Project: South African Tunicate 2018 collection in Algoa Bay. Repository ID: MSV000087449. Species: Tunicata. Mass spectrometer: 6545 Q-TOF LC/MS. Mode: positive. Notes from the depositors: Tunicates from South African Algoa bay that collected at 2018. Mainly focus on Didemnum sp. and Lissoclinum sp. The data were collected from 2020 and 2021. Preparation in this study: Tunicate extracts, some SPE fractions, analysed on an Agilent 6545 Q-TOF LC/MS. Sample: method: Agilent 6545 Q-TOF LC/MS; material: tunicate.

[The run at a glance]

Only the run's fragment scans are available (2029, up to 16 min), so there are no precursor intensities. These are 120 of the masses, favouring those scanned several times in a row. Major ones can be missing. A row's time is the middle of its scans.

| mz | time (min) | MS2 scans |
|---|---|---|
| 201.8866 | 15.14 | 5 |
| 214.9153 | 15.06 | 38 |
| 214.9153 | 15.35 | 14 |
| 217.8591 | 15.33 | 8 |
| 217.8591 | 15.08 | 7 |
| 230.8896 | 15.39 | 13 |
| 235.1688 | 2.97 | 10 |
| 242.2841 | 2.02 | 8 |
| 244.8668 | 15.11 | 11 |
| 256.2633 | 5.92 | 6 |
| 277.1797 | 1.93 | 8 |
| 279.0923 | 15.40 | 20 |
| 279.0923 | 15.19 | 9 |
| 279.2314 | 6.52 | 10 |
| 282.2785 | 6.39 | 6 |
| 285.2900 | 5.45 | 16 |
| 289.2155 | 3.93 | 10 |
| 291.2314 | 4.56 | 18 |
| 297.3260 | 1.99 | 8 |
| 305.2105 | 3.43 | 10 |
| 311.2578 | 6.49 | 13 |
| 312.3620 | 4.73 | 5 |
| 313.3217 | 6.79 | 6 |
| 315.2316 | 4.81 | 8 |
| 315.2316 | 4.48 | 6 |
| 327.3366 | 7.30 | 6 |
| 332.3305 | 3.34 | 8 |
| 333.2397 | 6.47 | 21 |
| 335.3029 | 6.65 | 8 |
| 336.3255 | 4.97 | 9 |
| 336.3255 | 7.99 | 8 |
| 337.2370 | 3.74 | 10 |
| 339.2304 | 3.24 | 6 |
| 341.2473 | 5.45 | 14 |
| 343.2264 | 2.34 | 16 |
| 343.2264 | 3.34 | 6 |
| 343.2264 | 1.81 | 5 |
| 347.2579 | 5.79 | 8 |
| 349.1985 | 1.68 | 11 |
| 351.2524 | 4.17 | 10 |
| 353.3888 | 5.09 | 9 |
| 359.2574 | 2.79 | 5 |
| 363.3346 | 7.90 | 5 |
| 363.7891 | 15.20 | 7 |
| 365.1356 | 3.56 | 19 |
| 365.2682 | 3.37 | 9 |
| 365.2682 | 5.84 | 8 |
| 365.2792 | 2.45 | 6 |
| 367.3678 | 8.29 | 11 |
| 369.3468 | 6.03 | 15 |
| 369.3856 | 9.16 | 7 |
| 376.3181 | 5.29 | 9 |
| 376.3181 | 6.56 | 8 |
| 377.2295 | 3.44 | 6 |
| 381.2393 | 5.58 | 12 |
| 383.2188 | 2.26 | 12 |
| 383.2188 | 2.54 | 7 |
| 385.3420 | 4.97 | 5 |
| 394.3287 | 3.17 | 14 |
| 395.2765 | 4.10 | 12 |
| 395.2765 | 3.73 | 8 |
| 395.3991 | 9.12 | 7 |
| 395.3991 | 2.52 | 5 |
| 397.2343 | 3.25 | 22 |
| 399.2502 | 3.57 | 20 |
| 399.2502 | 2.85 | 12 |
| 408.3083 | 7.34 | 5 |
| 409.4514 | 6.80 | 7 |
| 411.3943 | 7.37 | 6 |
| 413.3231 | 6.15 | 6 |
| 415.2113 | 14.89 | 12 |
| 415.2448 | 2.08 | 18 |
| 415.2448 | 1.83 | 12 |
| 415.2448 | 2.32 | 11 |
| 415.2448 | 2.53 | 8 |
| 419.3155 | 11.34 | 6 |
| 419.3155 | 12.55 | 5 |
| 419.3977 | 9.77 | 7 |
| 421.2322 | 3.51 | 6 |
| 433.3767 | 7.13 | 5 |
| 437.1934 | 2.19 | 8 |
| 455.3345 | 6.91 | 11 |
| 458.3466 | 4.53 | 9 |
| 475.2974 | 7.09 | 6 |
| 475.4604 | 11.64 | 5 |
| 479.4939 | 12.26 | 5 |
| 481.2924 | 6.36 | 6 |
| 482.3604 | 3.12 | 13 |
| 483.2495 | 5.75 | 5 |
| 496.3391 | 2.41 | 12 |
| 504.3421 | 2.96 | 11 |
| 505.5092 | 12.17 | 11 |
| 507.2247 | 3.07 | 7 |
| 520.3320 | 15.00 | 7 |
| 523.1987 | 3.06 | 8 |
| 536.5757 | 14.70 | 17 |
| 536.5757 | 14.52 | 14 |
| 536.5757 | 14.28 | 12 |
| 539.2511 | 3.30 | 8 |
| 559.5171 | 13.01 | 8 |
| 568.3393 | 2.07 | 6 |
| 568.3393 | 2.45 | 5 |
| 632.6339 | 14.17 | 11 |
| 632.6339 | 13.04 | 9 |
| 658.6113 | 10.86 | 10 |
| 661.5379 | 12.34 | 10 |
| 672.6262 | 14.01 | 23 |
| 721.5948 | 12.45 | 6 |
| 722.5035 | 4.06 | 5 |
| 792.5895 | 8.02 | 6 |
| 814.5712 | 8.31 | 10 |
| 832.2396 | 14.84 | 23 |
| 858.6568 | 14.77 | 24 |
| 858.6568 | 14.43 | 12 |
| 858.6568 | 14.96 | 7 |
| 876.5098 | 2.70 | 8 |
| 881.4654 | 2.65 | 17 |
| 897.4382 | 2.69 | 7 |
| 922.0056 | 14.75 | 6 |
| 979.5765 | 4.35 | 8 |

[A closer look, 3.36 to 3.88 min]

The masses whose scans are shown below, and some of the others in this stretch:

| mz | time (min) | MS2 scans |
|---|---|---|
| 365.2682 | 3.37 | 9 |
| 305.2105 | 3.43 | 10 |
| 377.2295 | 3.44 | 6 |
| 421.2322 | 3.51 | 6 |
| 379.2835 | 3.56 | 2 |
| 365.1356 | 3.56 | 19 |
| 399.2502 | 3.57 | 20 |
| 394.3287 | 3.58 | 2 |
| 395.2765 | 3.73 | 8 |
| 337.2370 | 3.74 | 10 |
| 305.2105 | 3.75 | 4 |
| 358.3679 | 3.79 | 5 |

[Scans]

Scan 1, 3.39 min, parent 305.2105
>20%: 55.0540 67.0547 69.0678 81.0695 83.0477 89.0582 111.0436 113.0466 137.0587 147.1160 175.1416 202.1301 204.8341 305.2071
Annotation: Ion formula C19H29O3+; adduct and structure open. (p = 0.92).
Fragment ions: 55.0540 C4H7+; 67.0547 C5H7+; 81.0695 C6H9+; 111.0436 C6H7O2+; 137.0587 C8H9O2+; 147.1160 C11H15+; 305.2071 C19H29O3+ precursor

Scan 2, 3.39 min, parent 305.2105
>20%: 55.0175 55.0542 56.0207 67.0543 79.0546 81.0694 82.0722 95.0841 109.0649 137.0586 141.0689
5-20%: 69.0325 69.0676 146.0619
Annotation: Ion formula C19H29O3+; adduct and structure open. (p = 1.00).
Fragment ions: 55.0175 C3H3O+; 55.0542 C4H7+; 67.0543 C5H7+; 69.0325 C4H5O+; 79.0546 C6H7+; 81.0694 C6H9+; 109.0649 C7H9O+; 137.0586 C8H9O2+; 141.0689 C11H9+

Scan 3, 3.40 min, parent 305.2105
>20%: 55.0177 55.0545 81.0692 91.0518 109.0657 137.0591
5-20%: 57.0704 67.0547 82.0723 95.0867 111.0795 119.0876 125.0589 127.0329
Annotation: Ion formula C19H29O3+; adduct and structure open. (p = 0.94).
Fragment ions: 55.0177 C3H3O+; 55.0545 C4H7+; 57.0704 C4H9+; 67.0547 C5H7+; 81.0692 C6H9+; 111.0795 C7H11O+; 125.0589 C7H9O2+; 137.0591 C8H9O2+

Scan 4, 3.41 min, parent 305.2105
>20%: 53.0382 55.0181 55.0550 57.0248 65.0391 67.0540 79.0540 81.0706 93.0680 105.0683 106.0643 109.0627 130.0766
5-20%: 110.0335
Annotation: Ion formula C19H29O3+; adduct and structure open. (p = 0.92).
Fragment ions: 53.0382 C4H5+; 55.0181 C3H3O+; 55.0550 C4H7+; 65.0391 C5H5+; 67.0540 C5H7+; 79.0540 C6H7+; 130.0766 C10H10+•

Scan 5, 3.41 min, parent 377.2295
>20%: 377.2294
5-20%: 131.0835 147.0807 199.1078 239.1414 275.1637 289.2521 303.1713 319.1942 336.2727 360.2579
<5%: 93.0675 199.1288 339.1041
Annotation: Tentative composition C20H34NaO5+.

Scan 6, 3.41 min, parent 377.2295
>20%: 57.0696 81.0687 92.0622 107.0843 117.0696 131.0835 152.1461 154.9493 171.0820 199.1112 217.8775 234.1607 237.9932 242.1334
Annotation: Tentative composition C20H34NaO5+. (p = 0.57).
Fragment ions: 57.0696 C4H9+; 81.0687 C6H9+; 92.0622 C7H8+•; 107.0843 C8H11+; 117.0696 C9H9+; 199.1112 C14H15O+; 234.1607 C15H22O2+•

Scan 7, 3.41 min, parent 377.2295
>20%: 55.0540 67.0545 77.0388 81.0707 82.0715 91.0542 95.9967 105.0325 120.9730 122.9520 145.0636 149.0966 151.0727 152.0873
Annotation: Tentative composition C20H34NaO5+. (p = 0.85).
Ranked candidates for C20H34O5 [M+Na]+: dinoprost, CCCCCC(O)C=CC1C(O)CC(O)C1CC=CCCCC(=O)O: 10%; something else: 90%
Fragment ions: 55.0540 C4H7+; 67.0545 C5H7+; 77.0388 C6H5+; 91.0542 C7H7+; 105.0325 C7H5O+; 145.0636 C10H9O+; 151.0727 C7H12NaO2+

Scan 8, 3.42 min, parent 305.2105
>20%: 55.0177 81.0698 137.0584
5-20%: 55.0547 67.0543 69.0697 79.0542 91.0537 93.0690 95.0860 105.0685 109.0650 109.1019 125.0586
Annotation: Ion formula C19H29O3+; adduct and structure open. (p = 1.00).
Fragment ions: 55.0177 C3H3O+; 55.0547 C4H7+; 67.0543 C5H7+; 69.0697 C5H9+; 79.0542 C6H7+; 81.0698 C6H9+; 91.0537 C7H7+; 93.0690 C7H9+; 95.0860 C7H11+; 105.0685 C8H9+; 109.0650 C7H9O+; 125.0586 C7H9O2+; 137.0584 C8H9O2+

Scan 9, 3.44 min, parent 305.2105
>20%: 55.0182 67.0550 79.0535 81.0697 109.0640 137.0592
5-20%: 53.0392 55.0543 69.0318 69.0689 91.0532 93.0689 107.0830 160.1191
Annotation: Ion formula C19H29O3+; adduct and structure open. (p = 1.00).
Fragment ions: 53.0392 C4H5+; 55.0182 C3H3O+; 55.0543 C4H7+; 67.0550 C5H7+; 69.0689 C5H9+; 79.0535 C6H7+; 81.0697 C6H9+; 91.0532 C7H7+; 93.0689 C7H9+; 109.0640 C7H9O+; 137.0592 C8H9O2+

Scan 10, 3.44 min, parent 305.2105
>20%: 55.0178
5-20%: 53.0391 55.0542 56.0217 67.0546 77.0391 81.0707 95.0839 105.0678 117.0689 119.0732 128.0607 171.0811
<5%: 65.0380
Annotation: Ion formula C19H29O3+; adduct and structure open. (p = 1.00).
Fragment ions: 53.0391 C4H5+; 55.0178 C3H3O+; 55.0542 C4H7+; 65.0380 C5H5+; 67.0546 C5H7+; 77.0391 C6H5+; 117.0689 C9H9+

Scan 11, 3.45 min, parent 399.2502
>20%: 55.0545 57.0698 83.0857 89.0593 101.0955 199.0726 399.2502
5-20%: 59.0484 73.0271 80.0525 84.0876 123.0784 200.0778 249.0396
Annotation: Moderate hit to Tri(butoxyethyl)phosphate, O(CCCC)CCOP(=O)(OCCOCCCC)OCCOCCCC; C18H39O7P as [M+H]+. The formula is firmer than the structure. (Organic acids and derivatives / Organic phosphoric acids and derivatives).
Fragment ions: 55.0545 C4H7+; 57.0698 C4H9+; 59.0484 C3H7O+; 83.0857 C6H11+; 89.0593 C4H9O2+; 101.0955 C6H13O+; 199.0726 C6H16O5P+; 399.2502 C18H40O7P+ precursor

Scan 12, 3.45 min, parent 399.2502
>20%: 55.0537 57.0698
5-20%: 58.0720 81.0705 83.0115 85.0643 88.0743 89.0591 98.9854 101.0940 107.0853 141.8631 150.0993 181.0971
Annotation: [M+H]+ of C18H39O7P; best candidate, uncertain: Tri(butoxyethyl)phosphate, CCCCOCCOP(=O)(OCCOCCCC)OCCOCCCC. (p = 0.62).
Ranked candidates for C18H39O7P [M+H]+: Tri(butoxyethyl)phosphate, CCCCOCCOP(=O)(OCCOCCCC)OCCOCCCC: 62%; something else: 38%
Fragment ions: 55.0537 C4H7+; 57.0698 C4H9+; 81.0705 C6H9+; 83.0115 C4H3O2+; 85.0643 C5H9O+; 89.0591 C4H9O2+; 107.0853 C8H11+; 181.0971 C7H18O3P+

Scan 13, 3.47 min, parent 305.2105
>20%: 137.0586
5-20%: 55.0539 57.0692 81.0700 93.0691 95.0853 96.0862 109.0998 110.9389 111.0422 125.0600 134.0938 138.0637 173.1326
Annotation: Ion formula C19H29O3+; adduct and structure open. (p = 0.95).
Fragment ions: 55.0539 C4H7+; 57.0692 C4H9+; 81.0700 C6H9+; 93.0691 C7H9+; 95.0853 C7H11+; 125.0600 C7H9O2+; 137.0586 C8H9O2+; 173.1326 C13H17+

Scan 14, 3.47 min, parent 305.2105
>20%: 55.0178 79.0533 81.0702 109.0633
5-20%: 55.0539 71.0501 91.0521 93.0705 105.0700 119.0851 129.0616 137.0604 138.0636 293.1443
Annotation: Ion formula C19H29O3+; adduct and structure open. (p = 0.99).
Fragment ions: 55.0178 C3H3O+; 55.0539 C4H7+; 79.0533 C6H7+; 81.0702 C6H9+; 105.0700 C8H9+; 119.0851 C9H11+

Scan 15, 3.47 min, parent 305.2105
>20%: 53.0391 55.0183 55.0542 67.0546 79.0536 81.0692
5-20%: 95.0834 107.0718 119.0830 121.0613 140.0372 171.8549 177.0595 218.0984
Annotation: Ion formula C19H29O3+; adduct and structure open. (p = 1.00).
Fragment ions: 53.0391 C4H5+; 55.0183 C3H3O+; 55.0542 C4H7+; 67.0546 C5H7+; 79.0536 C6H7+; 81.0692 C6H9+

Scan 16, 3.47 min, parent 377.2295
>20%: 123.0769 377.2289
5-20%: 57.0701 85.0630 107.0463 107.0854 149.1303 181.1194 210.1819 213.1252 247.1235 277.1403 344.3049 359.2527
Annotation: Tentative composition C20H34NaO5+.

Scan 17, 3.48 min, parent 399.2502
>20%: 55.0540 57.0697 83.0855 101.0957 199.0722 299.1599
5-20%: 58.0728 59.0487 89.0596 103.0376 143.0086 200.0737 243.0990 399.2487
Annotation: Tri(butoxyethyl)phosphate, C18H39O7P, [M+H]+, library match (level 2). SMILES CCCCOCCOP(=O)(OCCOCCCC)OCCOCCCC. Belongs to Organic phosphoric acids and derivatives.
Fragment ions: 55.0540 C4H7+; 57.0697 C4H9+; 59.0487 C3H7O+; 83.0855 C6H11+; 89.0596 C4H9O2+; 101.0957 C6H13O+; 199.0722 C6H16O5P+; 243.0990 C8H20O6P+; 299.1599 C12H28O6P+; 399.2487 C18H40O7P+ precursor

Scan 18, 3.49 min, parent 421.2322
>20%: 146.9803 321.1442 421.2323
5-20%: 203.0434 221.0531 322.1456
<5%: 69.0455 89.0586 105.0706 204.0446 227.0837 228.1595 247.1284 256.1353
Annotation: Comes out with scan 17, and the two masses fit one molecule, C18H39O7P, as [M+H]+ there and [M+Na]+ here. The ion is then C18H39NaO7P+.
Ranked candidates for C18H39O7P [M+Na]+: Tri(butoxyethyl)phosphate, CCCCOCCOP(=O)(OCCOCCCC)OCCOCCCC: 16%; something else: 84%
Fragment ions: 89.0586 C4H9O2+; 146.9803 C2H5NaO4P+; 203.0434 C6H13NaO4P+; 221.0531 C6H15NaO5P+; 321.1442 C12H27NaO6P+; 421.2323 C18H39NaO7P+ precursor

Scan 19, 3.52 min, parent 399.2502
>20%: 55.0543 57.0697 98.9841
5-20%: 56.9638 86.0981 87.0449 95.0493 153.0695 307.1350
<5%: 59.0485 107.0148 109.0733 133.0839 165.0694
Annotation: Formula C18H39O7P, ion [M+H]+. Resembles Tri(butoxyethyl)phosphate (CCCCOCCOP(=O)(OCCOCCCC)OCCOCCCC) but not peak for peak; possibly an isomer. (Organic acids and derivatives / Organic phosphoric acids and derivatives).
Fragment ions: 55.0543 C4H7+; 57.0697 C4H9+; 59.0485 C3H7O+; 98.9841 H4O4P+

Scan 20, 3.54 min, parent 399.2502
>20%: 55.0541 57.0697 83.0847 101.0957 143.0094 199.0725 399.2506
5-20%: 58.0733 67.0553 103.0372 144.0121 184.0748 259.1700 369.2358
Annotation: Formula C18H39O7P, ion [M+H]+. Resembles Tri(butoxyethyl)phosphate (CCCCOCCOP(=O)(OCCOCCCC)OCCOCCCC) but not peak for peak; possibly an isomer. Compound class: Organic phosphoric acids and derivatives.
Fragment ions: 55.0541 C4H7+; 57.0697 C4H9+; 83.0847 C6H11+; 101.0957 C6H13O+; 143.0094 C2H8O5P+; 199.0725 C6H16O5P+; 399.2506 C18H40O7P+ precursor

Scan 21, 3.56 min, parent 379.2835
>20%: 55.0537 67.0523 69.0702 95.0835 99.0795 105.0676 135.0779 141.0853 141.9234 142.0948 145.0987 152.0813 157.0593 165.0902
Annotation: Tentative composition C23H39O4+. Much of the strong signal is not assigned to this ion.

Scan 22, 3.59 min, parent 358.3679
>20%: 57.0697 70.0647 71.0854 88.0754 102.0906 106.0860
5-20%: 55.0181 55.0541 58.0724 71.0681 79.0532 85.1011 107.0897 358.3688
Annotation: Ion formula C22H48NO2+; adduct and structure open. (p = 1.00).
Fragment ions: 55.0181 C3H3O+; 55.0541 C4H7+; 57.0697 C4H9+; 71.0854 C5H11+; 79.0532 C6H7+; 85.1011 C6H13+; 358.3688 C22H48NO2+ precursor

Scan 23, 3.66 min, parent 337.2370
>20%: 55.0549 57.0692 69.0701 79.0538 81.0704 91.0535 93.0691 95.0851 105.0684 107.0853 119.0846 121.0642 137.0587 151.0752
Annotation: Ion C20H33O4+, likely [M+H]+ of C20H32O4; structure open. (p = 0.83).
Fragment ions: 55.0549 C4H7+; 57.0692 C4H9+; 69.0701 C5H9+; 79.0538 C6H7+; 81.0704 C6H9+; 91.0535 C7H7+; 93.0691 C7H9+; 95.0851 C7H11+; 107.0853 C8H11+; 119.0846 C9H11+; 121.0642 C8H9O+; 137.0587 C8H9O2+; 151.0752 C9H11O2+

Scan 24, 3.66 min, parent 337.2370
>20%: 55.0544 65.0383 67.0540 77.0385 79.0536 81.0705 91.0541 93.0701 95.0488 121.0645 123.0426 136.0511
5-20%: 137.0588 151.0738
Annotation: Ion C20H33O4+, likely [M+H]+ of C20H32O4; structure open. (p = 0.93).
Fragment ions: 55.0544 C4H7+; 65.0383 C5H5+; 67.0540 C5H7+; 77.0385 C6H5+; 79.0536 C6H7+; 81.0705 C6H9+; 91.0541 C7H7+; 93.0701 C7H9+; 95.0488 C6H7O+; 121.0645 C8H9O+; 123.0426 C7H7O2+; 136.0511 C8H8O2+•; 137.0588 C8H9O2+; 151.0738 C9H11O2+

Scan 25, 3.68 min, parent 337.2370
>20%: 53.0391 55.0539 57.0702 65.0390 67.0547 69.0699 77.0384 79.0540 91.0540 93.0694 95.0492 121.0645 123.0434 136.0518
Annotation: Ion C20H33O4+, likely [M+H]+ of C20H32O4; structure open. (p = 0.93).
Fragment ions: 53.0391 C4H5+; 55.0539 C4H7+; 57.0702 C4H9+; 65.0390 C5H5+; 67.0547 C5H7+; 69.0699 C5H9+; 77.0384 C6H5+; 79.0540 C6H7+; 91.0540 C7H7+; 93.0694 C7H9+; 95.0492 C6H7O+; 121.0645 C8H9O+; 123.0434 C7H7O2+; 136.0518 C8H8O2+•

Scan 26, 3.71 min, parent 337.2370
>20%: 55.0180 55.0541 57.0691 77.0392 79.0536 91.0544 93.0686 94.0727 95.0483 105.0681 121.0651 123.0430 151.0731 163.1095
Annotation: Ion formula C20H33O4+; adduct and structure open. (p = 1.00).
Fragment ions: 55.0180 C3H3O+; 55.0541 C4H7+; 57.0691 C4H9+; 77.0392 C6H5+; 79.0536 C6H7+; 91.0544 C7H7+; 93.0686 C7H9+; 95.0483 C6H7O+; 121.0651 C8H9O+; 123.0430 C7H7O2+

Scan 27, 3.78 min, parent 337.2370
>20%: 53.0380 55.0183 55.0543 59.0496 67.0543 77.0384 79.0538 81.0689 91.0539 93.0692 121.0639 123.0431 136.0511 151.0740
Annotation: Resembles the [M+H]+ spectrum of Oxandrolone (CC12COC(=O)CC1CCC1C2CCC2(C)C1CCC2(C)O, m/z 307.2268); the precursor differs by +CH2O. Likely C20H32O4, observed as [M+H]+. Treat the relationship as a lead only.
Fragment ions: 53.0380 C4H5+; 55.0183 C3H3O+; 55.0543 C4H7+; 67.0543 C5H7+; 77.0384 C6H5+; 79.0538 C6H7+; 81.0689 C6H9+; 91.0539 C7H7+; 93.0692 C7H9+; 121.0639 C8H9O+

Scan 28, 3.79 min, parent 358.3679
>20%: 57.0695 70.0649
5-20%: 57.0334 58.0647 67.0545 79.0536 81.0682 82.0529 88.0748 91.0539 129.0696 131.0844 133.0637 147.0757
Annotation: Ion formula C22H48NO2+; adduct and structure open. (p = 0.98).
Fragment ions: 57.0334 C3H5O+; 57.0695 C4H9+; 67.0545 C5H7+; 79.0536 C6H7+

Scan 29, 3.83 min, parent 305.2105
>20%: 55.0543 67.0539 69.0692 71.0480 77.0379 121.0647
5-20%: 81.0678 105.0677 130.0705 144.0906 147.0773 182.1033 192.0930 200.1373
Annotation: Ion formula C19H29O3+; adduct and structure open. (p = 0.91).
Fragment ions: 55.0543 C4H7+; 67.0539 C5H7+; 69.0692 C5H9+; 71.0480 C4H7O+; 77.0379 C6H5+; 121.0647 C8H9O+

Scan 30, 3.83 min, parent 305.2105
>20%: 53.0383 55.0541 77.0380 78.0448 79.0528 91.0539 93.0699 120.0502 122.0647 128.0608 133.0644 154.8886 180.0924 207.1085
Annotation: Ion formula C19H29O3+; adduct and structure open. (p = 0.94).
Fragment ions: 53.0383 C4H5+; 55.0541 C4H7+; 77.0380 C6H5+; 91.0539 C7H7+; 93.0699 C7H9+; 128.0608 C10H8+•; 133.0644 C9H9O+

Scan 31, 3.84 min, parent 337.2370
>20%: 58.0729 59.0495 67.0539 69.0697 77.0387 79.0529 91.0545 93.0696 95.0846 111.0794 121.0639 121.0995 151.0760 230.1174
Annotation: Ion formula C20H33O4+; adduct and structure open. (p = 1.00).
Fragment ions: 59.0495 C3H7O+; 67.0539 C5H7+; 69.0697 C5H9+; 77.0387 C6H5+; 91.0545 C7H7+; 93.0696 C7H9+; 95.0846 C7H11+; 111.0794 C7H11O+; 121.0639 C8H9O+

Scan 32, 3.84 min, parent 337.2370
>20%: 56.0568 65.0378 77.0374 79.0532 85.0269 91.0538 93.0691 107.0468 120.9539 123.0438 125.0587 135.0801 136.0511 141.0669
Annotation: Ion formula C20H33O4+; adduct and structure open. (p = 1.00).
Fragment ions: 65.0378 C5H5+; 77.0374 C6H5+; 79.0532 C6H7+; 91.0538 C7H7+; 93.0691 C7H9+; 123.0438 C7H7O2+; 125.0587 C7H9O2+; 135.0801 C9H11O+; 136.0511 C8H8O2+•

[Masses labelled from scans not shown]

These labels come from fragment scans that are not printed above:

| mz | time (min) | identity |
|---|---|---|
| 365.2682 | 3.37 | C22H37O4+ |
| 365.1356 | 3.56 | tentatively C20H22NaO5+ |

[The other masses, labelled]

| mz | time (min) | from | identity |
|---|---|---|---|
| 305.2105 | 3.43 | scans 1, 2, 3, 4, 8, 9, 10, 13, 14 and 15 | C19H29O3+ |
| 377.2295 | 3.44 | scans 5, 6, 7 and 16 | tentatively C20H34NaO5+ |
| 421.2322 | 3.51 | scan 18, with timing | probably [M+Na]+ of the molecule that gives 399.2502 (putatively Tri(butoxyethyl)phosphate), usually a lab contaminant |
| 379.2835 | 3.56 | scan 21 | tentatively C23H39O4+ (the spectrum may be mixed) |
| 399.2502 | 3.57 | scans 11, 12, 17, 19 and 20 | putatively Tri(butoxyethyl)phosphate, C18H39O7P [M+H]+, usually a lab contaminant |
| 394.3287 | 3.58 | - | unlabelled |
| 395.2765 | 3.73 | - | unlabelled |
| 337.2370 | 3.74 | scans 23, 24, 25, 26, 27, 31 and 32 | probably C20H32O4 [M+H]+ |
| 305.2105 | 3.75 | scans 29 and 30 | C19H29O3+ |
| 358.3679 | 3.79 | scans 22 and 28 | C22H48NO2+ |

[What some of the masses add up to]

- At 3.57 min, 2 masses probably come from one molecule, putatively Tri(butoxyethyl)phosphate (C18H39O7P), usually a lab contaminant: 399.2502 [M+H]+ and 421.2322 [M+Na]+.